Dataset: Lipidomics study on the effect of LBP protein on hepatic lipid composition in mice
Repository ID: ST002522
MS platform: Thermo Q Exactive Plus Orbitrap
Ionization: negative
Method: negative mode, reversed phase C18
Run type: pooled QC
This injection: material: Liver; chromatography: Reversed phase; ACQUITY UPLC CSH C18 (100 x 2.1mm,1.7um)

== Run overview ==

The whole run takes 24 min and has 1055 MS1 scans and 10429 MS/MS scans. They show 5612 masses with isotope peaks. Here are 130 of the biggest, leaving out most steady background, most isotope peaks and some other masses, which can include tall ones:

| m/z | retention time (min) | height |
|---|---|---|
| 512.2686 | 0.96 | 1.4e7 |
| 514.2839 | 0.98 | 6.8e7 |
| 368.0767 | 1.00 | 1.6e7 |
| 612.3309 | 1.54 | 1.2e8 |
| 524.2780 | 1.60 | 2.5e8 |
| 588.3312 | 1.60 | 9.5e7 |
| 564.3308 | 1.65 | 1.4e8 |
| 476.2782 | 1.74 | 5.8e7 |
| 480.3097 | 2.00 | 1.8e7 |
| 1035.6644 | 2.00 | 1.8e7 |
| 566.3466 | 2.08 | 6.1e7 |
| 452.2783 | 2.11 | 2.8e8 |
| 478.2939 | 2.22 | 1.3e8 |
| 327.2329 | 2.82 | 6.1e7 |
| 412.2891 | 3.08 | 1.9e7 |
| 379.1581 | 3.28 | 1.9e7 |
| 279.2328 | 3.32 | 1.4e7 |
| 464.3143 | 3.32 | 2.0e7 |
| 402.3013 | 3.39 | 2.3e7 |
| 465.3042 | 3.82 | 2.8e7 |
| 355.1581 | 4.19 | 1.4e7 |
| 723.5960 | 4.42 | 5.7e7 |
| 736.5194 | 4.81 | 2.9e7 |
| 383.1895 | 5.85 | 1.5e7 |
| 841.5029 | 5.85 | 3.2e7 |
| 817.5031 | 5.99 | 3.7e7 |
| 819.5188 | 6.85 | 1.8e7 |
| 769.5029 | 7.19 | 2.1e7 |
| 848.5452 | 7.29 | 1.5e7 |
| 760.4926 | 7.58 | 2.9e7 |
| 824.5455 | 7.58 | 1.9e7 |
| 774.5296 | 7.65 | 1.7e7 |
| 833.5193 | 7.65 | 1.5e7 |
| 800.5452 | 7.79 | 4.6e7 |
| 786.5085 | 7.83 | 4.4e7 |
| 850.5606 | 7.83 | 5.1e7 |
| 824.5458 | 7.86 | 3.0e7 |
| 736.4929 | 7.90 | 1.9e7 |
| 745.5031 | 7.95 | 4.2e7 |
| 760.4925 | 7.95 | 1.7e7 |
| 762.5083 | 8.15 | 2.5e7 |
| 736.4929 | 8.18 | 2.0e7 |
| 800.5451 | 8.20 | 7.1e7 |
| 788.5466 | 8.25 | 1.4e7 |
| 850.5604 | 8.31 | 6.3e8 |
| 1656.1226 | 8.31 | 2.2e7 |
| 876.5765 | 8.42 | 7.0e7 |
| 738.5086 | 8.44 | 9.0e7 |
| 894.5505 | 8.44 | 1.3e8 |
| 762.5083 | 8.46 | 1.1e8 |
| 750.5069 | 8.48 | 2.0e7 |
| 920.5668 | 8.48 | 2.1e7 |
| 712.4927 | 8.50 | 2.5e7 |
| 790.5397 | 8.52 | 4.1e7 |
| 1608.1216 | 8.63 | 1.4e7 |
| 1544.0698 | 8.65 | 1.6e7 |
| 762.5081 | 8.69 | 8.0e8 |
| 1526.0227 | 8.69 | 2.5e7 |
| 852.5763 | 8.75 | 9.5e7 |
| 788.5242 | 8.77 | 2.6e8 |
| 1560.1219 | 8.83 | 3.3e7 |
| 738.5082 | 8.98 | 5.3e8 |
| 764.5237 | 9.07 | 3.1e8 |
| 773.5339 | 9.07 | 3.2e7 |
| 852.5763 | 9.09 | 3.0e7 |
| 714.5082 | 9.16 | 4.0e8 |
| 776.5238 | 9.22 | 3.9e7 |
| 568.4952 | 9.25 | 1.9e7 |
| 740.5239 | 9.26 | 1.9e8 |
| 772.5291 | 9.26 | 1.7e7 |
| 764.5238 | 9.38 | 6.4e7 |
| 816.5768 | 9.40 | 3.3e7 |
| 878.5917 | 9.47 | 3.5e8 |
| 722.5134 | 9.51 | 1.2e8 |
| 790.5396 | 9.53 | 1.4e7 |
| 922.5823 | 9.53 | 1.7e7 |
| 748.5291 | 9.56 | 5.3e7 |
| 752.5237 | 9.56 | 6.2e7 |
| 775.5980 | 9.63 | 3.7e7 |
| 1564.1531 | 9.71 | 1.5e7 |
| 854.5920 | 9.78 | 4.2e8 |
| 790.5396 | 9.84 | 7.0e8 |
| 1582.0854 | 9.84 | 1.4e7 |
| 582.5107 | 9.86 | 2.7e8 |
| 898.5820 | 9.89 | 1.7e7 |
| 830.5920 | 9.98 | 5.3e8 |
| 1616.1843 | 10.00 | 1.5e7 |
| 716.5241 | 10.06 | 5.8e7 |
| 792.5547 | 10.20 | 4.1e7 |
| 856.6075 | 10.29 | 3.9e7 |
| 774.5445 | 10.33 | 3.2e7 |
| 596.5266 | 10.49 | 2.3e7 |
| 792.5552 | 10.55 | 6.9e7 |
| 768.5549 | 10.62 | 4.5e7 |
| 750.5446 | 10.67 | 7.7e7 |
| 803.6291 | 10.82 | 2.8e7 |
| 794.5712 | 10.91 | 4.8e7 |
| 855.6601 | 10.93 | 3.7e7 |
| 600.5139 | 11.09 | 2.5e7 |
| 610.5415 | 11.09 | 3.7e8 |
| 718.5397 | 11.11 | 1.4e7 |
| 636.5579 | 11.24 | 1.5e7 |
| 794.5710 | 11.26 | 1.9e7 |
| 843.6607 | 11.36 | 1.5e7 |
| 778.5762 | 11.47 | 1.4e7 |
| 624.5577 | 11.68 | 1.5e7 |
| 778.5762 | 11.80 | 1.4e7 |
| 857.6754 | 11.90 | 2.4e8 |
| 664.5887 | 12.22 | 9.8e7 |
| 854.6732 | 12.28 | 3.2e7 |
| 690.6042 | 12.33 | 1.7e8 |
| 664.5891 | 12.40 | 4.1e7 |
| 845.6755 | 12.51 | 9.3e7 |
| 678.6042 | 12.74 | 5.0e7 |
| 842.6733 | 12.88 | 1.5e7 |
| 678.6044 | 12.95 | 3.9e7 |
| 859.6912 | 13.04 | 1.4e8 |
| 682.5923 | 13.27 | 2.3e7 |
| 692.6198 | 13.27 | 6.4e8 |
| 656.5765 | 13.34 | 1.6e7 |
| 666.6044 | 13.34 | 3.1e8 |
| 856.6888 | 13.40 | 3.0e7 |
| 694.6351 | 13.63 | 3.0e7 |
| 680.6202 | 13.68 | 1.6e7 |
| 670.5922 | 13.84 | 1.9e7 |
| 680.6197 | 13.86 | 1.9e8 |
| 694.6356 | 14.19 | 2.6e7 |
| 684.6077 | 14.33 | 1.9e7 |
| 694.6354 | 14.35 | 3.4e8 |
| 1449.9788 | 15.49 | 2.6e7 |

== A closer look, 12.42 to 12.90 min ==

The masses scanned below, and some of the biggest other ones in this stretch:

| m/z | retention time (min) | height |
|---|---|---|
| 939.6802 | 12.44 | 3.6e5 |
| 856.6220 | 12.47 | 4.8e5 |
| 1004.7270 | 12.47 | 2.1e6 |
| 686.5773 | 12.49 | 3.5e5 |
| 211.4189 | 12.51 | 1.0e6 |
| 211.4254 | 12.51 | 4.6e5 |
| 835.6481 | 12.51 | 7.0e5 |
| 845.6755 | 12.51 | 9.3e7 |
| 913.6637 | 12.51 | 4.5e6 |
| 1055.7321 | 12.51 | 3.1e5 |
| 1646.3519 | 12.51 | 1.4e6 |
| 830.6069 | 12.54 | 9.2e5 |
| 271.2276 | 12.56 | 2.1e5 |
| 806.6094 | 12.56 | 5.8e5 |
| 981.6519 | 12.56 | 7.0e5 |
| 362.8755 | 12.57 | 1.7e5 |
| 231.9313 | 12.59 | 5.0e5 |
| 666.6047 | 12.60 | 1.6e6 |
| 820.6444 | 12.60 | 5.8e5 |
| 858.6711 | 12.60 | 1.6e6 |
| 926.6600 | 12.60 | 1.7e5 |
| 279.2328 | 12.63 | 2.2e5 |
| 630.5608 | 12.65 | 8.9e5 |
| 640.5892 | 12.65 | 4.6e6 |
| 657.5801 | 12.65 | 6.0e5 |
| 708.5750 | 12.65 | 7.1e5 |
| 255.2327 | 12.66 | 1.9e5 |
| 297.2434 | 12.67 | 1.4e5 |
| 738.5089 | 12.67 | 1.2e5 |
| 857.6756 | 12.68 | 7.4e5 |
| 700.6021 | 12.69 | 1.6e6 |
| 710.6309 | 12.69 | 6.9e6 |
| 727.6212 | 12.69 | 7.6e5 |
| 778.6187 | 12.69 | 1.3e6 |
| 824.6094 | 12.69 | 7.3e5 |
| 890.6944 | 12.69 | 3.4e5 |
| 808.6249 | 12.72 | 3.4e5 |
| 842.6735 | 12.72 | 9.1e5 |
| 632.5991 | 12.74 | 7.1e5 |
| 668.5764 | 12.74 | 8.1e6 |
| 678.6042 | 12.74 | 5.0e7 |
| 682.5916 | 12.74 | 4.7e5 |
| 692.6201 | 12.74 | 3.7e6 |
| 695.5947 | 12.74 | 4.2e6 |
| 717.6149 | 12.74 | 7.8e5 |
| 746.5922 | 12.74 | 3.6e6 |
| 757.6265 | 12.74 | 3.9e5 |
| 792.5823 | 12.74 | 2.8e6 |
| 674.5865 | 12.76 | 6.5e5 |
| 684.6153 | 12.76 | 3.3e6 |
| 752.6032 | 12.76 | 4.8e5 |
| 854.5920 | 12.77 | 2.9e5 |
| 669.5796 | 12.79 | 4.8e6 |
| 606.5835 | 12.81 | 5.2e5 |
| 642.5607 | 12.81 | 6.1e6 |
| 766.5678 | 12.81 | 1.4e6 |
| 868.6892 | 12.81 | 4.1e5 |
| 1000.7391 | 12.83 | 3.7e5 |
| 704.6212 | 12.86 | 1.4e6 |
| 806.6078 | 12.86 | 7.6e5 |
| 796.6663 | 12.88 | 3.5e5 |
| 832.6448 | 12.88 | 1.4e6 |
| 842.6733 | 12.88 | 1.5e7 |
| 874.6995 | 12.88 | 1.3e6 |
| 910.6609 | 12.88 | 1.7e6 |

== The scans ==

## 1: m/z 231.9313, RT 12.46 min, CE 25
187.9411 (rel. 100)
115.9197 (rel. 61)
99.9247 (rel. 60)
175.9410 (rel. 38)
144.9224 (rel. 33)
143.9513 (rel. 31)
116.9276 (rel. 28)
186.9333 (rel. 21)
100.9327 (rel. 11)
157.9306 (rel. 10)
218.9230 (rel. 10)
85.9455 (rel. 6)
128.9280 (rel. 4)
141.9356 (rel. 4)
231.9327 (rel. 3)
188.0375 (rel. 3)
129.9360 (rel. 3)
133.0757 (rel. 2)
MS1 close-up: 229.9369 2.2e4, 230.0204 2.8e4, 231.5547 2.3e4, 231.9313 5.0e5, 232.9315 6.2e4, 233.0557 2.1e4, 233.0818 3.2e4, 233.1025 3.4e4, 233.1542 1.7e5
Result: Reads as inorganic or metal-containing ion.

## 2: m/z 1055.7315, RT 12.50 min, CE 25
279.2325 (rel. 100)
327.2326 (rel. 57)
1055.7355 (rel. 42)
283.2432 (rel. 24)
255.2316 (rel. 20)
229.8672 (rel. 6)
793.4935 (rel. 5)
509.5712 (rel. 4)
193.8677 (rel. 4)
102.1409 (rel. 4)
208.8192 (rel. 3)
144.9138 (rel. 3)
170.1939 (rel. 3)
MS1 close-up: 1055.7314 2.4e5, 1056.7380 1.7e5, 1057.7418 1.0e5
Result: C62H104O11P-; most likely C62H105O11P as [M-H]-. No structure assigned. Likely class: Glycerophospholipids.
Ranked candidates for C62H105O11P [M-H]-: CCC=CCC=CCC=CCC=CCC=CCC=CCCC(=O)OC(COC(=O)CCCCCCCC=CCC=CCCCCC)COP(=O)(O)OCC(CO)OC(=O)CCCCCCCCCCCCCCC, p=23%; CCC=CCC=CCC=CCC=CCC=CCC=CCCC(=O)OC(COC(=O)CCCCCCCCCCCCCCC)COP(=O)(O)OCC(CO)OC(=O)CCCCCCCC=CCC=CCCCCC, p=19%; CCC=CCC=CCC=CCC=CCC=CCC=CCCC(=O)OCC(COP(=O)(O)OCC(CO)OC(=O)CCCCCCCCCCCCCCC)OC(=O)CCCCCCCC=CCC=CCCCCC, p=10%; none of these, p=48%
Annotated peaks: 1055.7355: C62H104O11P- (precursor); 327.2326: C22H31O2-; 283.2432: C21H31-; 279.2325: C18H31O2-

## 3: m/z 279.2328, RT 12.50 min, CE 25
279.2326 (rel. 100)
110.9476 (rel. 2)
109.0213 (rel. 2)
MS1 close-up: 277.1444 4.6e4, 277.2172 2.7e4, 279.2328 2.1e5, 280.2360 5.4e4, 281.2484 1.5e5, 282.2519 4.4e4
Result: Composition C18H31O2-; not identified further. Possibly formed in the source.

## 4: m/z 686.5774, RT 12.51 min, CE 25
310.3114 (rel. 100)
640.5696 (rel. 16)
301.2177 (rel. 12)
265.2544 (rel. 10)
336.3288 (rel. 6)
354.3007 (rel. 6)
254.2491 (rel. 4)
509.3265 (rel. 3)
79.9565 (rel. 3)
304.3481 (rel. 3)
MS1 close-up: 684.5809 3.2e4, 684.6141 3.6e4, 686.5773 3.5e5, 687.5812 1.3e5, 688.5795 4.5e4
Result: Formula candidates: C40H80NO5S-, score 0.24. Neutral losses: CH2O2 to 640.5696.

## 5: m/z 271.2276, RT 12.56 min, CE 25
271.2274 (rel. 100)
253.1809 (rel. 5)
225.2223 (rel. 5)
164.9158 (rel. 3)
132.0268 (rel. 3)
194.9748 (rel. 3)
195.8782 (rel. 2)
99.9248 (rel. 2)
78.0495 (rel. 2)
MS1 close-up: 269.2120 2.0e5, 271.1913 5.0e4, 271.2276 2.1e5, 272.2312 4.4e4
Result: Tentative composition C16H31O3-. A better scan would help confirm this.

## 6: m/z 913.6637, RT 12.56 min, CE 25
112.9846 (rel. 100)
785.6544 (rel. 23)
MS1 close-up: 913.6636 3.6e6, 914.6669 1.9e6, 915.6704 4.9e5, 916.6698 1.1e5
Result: Tentative composition C48H95N2NaO10P-. This ion alone may not settle the call.
Annotated peaks: 785.6544: C45H90N2O6P- (C3H5NaO4 lost); 112.9846: C2H2NaO4-

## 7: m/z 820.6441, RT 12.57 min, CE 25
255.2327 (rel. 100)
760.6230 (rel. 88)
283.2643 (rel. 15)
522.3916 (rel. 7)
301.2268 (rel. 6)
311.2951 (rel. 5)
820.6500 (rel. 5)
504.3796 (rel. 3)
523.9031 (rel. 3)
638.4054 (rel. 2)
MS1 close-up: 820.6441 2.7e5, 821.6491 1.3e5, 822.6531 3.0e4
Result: A weak lead: PC O-36:0, C44H90NO7P, [M+HCOO]-.
Annotated peaks: 820.6500: C45H91NO9P- (precursor); 760.6230: C43H87NO7P- (C2H4O2 lost); 522.3916: C27H57NO6P-; 311.2951: C20H39O2-; 283.2643: C18H35O2-; 255.2327: C16H31O2-

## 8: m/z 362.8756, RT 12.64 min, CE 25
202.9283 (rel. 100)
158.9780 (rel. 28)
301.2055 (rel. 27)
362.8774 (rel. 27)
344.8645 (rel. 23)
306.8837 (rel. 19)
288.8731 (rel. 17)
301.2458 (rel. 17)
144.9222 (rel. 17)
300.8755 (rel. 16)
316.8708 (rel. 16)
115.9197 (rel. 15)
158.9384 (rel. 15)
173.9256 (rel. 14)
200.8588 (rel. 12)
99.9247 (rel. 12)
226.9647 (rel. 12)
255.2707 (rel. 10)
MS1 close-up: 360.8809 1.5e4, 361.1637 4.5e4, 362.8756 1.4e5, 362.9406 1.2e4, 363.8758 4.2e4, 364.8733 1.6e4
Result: Reads as inorganic or metal-containing ion.

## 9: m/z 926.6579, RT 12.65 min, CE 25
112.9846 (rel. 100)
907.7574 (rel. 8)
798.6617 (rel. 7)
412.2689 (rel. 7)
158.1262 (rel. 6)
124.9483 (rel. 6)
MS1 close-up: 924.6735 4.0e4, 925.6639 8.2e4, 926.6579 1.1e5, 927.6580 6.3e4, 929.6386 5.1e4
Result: A weak lead: HexCer 41:1;O3, C47H91NO9, [M+CF3COO]-. This ion alone may not settle the call.
Annotated peaks: 112.9846: C2F3O2-

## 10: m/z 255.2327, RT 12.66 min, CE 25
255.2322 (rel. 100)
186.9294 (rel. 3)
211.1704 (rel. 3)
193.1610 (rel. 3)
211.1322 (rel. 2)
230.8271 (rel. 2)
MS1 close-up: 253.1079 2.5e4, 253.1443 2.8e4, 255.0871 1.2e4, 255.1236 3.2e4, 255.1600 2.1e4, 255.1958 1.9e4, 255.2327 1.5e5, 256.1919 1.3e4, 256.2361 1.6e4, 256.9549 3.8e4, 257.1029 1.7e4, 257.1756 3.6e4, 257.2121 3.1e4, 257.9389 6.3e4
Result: Tentative composition C16H31O2-. A better scan would help confirm this.

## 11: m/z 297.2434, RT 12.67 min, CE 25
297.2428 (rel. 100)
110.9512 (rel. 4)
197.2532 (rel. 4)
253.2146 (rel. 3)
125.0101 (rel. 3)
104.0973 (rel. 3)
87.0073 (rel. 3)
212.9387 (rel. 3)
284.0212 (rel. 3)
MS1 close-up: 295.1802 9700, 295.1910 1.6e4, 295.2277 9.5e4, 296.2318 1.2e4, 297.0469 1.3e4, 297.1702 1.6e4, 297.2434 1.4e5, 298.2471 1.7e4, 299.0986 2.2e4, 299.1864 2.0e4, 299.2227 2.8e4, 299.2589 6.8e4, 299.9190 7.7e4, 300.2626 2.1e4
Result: Composition C18H33O3-; not identified further. A better scan would help confirm this.

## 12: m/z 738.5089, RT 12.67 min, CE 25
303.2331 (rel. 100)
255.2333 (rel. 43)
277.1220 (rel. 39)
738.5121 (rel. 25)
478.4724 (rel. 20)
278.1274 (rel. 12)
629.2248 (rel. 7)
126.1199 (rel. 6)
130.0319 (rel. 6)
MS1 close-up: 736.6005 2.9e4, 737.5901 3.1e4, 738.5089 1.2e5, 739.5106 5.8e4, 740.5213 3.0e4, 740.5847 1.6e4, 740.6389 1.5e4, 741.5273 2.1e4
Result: Probably PE 36:4, C41H74NO8P, as [M-H]-.
Annotated peaks: 738.5121: C41H73NO8P- (precursor); 303.2331: C20H31O2-; 255.2333: C16H31O2-

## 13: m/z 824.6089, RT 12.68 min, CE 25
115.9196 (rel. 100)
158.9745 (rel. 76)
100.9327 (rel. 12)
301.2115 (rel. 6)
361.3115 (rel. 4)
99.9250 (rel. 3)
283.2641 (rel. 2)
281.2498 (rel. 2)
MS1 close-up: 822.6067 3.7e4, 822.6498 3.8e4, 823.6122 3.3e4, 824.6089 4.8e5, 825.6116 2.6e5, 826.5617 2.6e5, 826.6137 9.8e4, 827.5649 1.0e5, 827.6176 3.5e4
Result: Tentative composition C47H85NO8P-. The selected precursor is its M+2 isotope peak.

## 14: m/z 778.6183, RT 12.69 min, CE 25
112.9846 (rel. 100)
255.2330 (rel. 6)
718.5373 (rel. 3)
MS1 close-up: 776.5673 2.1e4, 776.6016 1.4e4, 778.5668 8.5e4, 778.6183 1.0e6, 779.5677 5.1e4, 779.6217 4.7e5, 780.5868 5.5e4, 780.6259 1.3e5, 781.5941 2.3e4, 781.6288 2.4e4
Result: Probably Cer 42:1;O3, C42H83NO4, as [M+CF3COO]-. This ion alone may not settle the call.
Annotated peaks: 255.2330: C16H31O2-; 112.9846: C2F3O2-

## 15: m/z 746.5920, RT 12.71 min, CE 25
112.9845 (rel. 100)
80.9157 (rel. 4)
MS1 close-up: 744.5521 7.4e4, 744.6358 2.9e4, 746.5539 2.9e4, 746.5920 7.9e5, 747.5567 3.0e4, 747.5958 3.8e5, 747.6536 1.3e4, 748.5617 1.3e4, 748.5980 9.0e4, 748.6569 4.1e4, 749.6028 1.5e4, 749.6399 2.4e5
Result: Composition C43H81NNaO7-; not identified further. This ion alone may not settle the call.

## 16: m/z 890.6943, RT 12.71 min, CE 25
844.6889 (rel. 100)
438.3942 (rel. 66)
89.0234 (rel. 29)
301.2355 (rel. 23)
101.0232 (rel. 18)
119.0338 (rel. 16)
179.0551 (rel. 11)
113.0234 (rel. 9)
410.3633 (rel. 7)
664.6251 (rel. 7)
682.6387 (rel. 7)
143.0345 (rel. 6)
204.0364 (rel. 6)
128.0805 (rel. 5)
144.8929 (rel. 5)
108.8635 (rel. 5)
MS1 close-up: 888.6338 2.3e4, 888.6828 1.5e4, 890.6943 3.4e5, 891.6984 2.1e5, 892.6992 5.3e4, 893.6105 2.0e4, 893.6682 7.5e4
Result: Tentative composition C49H96NO12-. This ion alone may not settle the call.
Annotated peaks: 844.6889: C48H94NO10- (CH2O2 lost); 664.6251: C42H82NO4-; 438.3942: C27H52NO3-; 410.3633: C25H48NO3-; 204.0364: C3H10NO9-; 179.0551: C6H11O6-; 143.0345: C6H7O4-; 113.0234: C5H5O3-; 89.0234: C3H5O3-

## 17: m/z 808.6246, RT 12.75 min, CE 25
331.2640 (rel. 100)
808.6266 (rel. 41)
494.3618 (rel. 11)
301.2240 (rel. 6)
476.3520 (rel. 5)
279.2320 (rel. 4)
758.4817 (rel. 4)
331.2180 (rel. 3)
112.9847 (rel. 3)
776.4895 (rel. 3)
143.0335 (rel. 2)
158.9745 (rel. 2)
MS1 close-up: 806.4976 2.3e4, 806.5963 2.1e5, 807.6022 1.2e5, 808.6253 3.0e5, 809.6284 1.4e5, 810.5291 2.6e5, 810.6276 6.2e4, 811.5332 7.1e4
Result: A weak lead: PE O-42:4, C47H88NO7P, [M-H]-.
Annotated peaks: 808.6266: C47H87NO7P- (precursor); 494.3618: C25H53NO6P-; 476.3520: C25H51NO5P-; 331.2640: C22H35O2-

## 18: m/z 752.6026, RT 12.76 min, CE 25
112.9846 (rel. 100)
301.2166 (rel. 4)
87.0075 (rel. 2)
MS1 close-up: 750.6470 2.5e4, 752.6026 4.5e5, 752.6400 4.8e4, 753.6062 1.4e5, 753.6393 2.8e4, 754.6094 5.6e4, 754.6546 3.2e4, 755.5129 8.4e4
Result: Tentative composition C42H83NNaO8-. This ion alone may not settle the call.
Annotated peaks: 301.2166: C20H29O2-; 112.9846: C2H2NaO4-

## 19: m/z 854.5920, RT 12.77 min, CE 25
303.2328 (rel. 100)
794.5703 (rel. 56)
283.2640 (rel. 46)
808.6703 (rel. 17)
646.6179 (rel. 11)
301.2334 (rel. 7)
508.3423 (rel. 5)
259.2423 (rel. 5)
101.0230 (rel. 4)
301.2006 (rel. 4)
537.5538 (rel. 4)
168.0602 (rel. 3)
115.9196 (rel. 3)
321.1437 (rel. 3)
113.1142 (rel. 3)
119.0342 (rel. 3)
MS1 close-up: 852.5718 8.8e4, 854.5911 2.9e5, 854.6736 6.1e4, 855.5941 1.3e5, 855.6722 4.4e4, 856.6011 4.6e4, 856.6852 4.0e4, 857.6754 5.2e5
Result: The fragments point to phosphatidylcholine: PC 18:0_20:4, C46H84NO8P, [M+HCOO]-.
Annotated peaks: 794.5703: C45H81NO8P- (C2H4O2 lost); 303.2328: C20H31O2-; 283.2640: C18H35O2-; 259.2423: C19H31-

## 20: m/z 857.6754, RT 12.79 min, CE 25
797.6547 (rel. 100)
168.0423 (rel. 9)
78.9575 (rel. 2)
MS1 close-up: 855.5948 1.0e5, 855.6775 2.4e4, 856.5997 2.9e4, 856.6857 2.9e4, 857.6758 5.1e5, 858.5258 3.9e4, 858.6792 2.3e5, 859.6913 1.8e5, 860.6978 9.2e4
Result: Lipid: SM 42:2;O2 (C47H93N2O6P, [M+HCOO]-). Sum composition; the individual chains are not resolved.
Annotated peaks: 797.6547: C46H90N2O6P- (C2H4O2 lost); 168.0423: C4H11NO4P-

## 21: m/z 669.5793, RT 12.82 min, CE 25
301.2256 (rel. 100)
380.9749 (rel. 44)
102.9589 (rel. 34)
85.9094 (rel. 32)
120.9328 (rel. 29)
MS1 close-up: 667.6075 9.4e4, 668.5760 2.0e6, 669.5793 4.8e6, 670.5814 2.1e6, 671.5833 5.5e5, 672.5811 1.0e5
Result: Reads as inorganic or metal-containing ion.

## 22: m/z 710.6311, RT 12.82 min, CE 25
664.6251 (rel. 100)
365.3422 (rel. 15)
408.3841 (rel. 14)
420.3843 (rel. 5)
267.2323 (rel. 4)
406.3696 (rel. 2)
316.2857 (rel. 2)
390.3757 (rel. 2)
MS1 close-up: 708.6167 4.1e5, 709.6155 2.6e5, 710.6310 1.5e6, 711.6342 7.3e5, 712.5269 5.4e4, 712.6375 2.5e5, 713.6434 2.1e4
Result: Comes out with scan 14, and together they fit one molecule, C42H83NO4, as [M+CF3COO]- there and [M+HCOO]- here. The ion is then C43H84NO6-.
Annotated peaks: 664.6251: C42H82NO4- (CH2O2 lost); 420.3843: C27H50NO2-; 408.3841: C26H50NO2-; 365.3422: C24H45O2-

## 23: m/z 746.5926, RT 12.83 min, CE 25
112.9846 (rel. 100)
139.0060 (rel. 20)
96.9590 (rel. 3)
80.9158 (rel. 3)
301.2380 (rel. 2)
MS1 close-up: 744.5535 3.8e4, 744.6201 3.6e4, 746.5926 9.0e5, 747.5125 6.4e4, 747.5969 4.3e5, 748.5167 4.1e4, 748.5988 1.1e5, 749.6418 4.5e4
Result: Composition C43H81NNaO7-; not identified further. This ion alone may not settle the call.
Annotated peaks: 112.9846: C2H2NaO4-

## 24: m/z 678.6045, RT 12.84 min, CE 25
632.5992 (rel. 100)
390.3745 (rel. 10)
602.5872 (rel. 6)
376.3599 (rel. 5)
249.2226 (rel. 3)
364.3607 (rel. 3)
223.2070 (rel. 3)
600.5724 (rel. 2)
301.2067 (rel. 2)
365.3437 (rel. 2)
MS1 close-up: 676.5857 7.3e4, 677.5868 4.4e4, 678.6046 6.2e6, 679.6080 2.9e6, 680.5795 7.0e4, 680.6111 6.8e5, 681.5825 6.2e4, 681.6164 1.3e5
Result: Composition C42H80NO5-; not identified further. Likely class: Sphingolipids.
Annotated peaks: 632.5992: C41H78NO3- (CH2O2 lost); 602.5872: C40H76NO2- (C2H4O3 lost); 390.3745: C26H48NO-

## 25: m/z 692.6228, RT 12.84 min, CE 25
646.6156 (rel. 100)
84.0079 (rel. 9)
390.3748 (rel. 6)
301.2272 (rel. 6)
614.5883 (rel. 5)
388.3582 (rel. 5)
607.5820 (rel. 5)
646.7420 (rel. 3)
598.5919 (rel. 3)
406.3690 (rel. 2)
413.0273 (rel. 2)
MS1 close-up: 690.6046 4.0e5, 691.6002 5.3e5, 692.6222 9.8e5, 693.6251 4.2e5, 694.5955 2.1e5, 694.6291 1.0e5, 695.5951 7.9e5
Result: Composition C43H82NO5-; not identified further. Likely class: Sphingolipids.
Annotated peaks: 646.6156: C42H80NO3- (CH2O2 lost); 614.5883: C41H76NO2- (C2H6O3 lost); 390.3748: C26H48NO-; 388.3582: C26H46NO-

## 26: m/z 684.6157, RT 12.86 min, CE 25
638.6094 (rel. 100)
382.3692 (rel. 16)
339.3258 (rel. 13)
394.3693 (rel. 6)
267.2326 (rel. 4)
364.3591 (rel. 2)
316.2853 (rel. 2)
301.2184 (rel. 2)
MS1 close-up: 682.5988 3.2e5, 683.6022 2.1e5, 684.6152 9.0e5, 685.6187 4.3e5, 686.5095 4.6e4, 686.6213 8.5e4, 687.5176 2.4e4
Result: Composition C41H82NO6-; not identified further. Likely class: Sphingolipids.
Annotated peaks: 638.6094: C40H80NO4- (CH2O2 lost); 394.3693: C25H48NO2-; 382.3692: C24H48NO2-; 339.3258: C22H43O2-

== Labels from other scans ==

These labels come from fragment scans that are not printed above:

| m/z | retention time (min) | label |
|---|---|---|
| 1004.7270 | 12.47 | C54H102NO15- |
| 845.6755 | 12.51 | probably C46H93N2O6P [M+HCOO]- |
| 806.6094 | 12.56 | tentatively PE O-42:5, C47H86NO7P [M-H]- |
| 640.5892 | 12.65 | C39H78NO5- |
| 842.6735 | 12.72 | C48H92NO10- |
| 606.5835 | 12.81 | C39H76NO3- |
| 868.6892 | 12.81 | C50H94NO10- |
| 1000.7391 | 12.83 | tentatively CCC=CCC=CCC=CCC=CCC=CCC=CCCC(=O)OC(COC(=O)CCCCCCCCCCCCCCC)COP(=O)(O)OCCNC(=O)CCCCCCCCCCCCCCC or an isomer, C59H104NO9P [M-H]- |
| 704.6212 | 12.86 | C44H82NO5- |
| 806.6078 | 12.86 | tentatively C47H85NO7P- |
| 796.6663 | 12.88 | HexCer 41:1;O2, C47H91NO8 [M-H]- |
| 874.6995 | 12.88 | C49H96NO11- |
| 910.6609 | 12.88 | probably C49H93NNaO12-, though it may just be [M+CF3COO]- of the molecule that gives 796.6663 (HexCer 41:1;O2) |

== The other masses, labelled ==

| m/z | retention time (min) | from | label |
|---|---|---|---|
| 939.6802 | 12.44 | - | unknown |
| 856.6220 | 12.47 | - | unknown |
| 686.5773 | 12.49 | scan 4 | unknown |
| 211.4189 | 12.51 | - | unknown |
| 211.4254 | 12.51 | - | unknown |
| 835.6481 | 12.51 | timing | probably [M+Cl]- of the molecule that gives 845.6755 (C46H93N2O6P) |
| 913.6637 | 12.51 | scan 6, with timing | probably [M+HCOO+HCOONa]- of the molecule that gives 845.6755 (C46H93N2O6P) |
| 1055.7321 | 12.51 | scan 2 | probably C62H105O11P [M-H]- |
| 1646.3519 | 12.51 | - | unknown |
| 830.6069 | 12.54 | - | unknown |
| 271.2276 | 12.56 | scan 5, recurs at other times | tentatively C16H31O3- (perhaps background, or a peak's tail) |
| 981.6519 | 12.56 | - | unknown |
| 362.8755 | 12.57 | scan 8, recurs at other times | probably an inorganic or metal-containing ion (perhaps background, or a peak's tail) |
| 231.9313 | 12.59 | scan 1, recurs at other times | probably an inorganic or metal-containing ion (perhaps background, or a peak's tail) |
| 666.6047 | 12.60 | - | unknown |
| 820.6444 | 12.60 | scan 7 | tentatively PC O-36:0, C44H90NO7P [M+HCOO]- |
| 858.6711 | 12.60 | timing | probably [M+HCOO]- of the molecule that gives 926.6600 (tentatively HexCer 41:1;O3) |
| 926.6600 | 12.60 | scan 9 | tentatively HexCer 41:1;O3, C47H91NO9 [M+CF3COO]- |
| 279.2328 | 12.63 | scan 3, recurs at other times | probably C18H31O2- (perhaps background, or a peak's tail) |
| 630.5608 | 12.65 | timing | probably [M+Cl]- of the molecule that gives 640.5892 (C38H77NO3) |
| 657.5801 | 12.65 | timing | probably [M+NO3]- of the molecule that gives 640.5892 (C38H77NO3) |
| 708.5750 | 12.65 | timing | probably [M+HCOO+HCOONa]- of the molecule that gives 640.5892 (C38H77NO3) |
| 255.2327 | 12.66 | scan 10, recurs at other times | tentatively C16H31O2- (perhaps background, or a peak's tail) |
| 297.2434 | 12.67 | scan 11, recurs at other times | probably C18H33O3- (perhaps background, or a peak's tail) |
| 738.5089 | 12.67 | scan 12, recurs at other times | likely PE 36:4, C41H74NO8P [M-H]- (perhaps background, or a peak's tail) |
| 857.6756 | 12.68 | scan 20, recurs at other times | SM 42:2;O2, C47H93N2O6P [M+HCOO]- (perhaps background, or a peak's tail) |
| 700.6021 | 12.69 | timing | probably [M+Cl]- of the molecule that gives 778.6187 (likely Cer 42:1;O3) |
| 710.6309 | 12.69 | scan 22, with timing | probably [M+HCOO]- of the molecule that gives 778.6187 (likely Cer 42:1;O3) |
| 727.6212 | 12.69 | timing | probably [M+NO3]- of the molecule that gives 778.6187 (likely Cer 42:1;O3) |
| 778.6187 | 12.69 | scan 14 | likely Cer 42:1;O3, C42H83NO4 [M+CF3COO]- |
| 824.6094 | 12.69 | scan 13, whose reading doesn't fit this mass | unknown |
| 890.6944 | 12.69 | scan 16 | tentatively C49H96NO12- |
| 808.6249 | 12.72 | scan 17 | tentatively PE O-42:4, C47H88NO7P [M-H]- |
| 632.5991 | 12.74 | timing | probably [M-H]- of the molecule that gives 678.6042 (C41H79NO3) |
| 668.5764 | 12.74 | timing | probably [M+Cl]- of the molecule that gives 678.6042 (C41H79NO3) |
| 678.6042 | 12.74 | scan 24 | C42H80NO5-, which with 632.5991, 668.5764, 695.5947 and 746.5922 fits [M+HCOO]- of C41H79NO3 |
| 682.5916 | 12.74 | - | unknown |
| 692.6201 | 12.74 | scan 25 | C43H82NO5- |
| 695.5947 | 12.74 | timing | probably [M+NO3]- of the molecule that gives 678.6042 (C41H79NO3) |
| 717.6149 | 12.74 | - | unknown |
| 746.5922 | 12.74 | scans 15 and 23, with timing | probably [M+HCOO+HCOONa]- of the molecule that gives 678.6042 (C41H79NO3) |
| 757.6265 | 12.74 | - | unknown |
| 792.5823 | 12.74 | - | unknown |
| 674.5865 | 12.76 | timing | probably [M+Cl]- of the molecule that gives 684.6153 (C40H81NO4) |
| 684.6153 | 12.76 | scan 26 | C41H82NO6-, which with 674.5865 and 752.6032 fits [M+HCOO]- of C40H81NO4 |
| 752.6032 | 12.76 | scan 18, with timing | probably [M+HCOO+HCOONa]- of the molecule that gives 684.6153 (C40H81NO4) |
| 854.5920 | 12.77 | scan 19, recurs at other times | PC 18:0_20:4, C46H84NO8P [M+HCOO]- (perhaps background, or a peak's tail) |
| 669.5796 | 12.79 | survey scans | probably an isotope peak of 668.5764 |
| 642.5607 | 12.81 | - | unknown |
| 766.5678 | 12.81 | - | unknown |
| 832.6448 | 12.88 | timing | probably [M+Cl]- of the molecule that gives 796.6663 (HexCer 41:1;O2) |
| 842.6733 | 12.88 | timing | probably [M+HCOO]- of the molecule that gives 796.6663 (HexCer 41:1;O2) |

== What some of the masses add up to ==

- At 12.51 min, 3 masses probably come from one molecule, C46H93N2O6P: 845.6755 [M+HCOO]-, 835.6481 [M+Cl]- and 913.6637 [M+HCOO+HCOONa]-.
- At 12.60 min, 2 masses probably come from one molecule, tentatively HexCer 41:1;O3 (C47H91NO9): 926.6600 [M+CF3COO]- and 858.6711 [M+HCOO]-.
- At 12.65 min, 4 masses probably come from one molecule, C38H77NO3: 640.5892 [M+HCOO]-, 630.5608 [M+Cl]-, 657.5801 [M+NO3]- and 708.5750 [M+HCOO+HCOONa]-.
- At 12.69 min, 4 masses probably come from one molecule, likely Cer 42:1;O3 (C42H83NO4): 778.6187 [M+CF3COO]-, 710.6309 [M+HCOO]-, 700.6021 [M+Cl]- and 727.6212 [M+NO3]-.
- At 12.74 min, 5 masses probably come from one molecule, C41H79NO3: 678.6042 [M+HCOO]-, 632.5991 [M-H]-, 668.5764 [M+Cl]-, 695.5947 [M+NO3]- and 746.5922 [M+HCOO+HCOONa]-.
- At 12.76 min, 3 masses probably come from one molecule, C40H81NO4: 684.6153 [M+HCOO]-, 674.5865 [M+Cl]- and 752.6032 [M+HCOO+HCOONa]-.
- At 12.88 min, 3 masses probably come from one molecule, HexCer 41:1;O2 (C47H91NO8): 796.6663 [M-H]-, 842.6733 [M+HCOO]- and 832.6448 [M+Cl]-.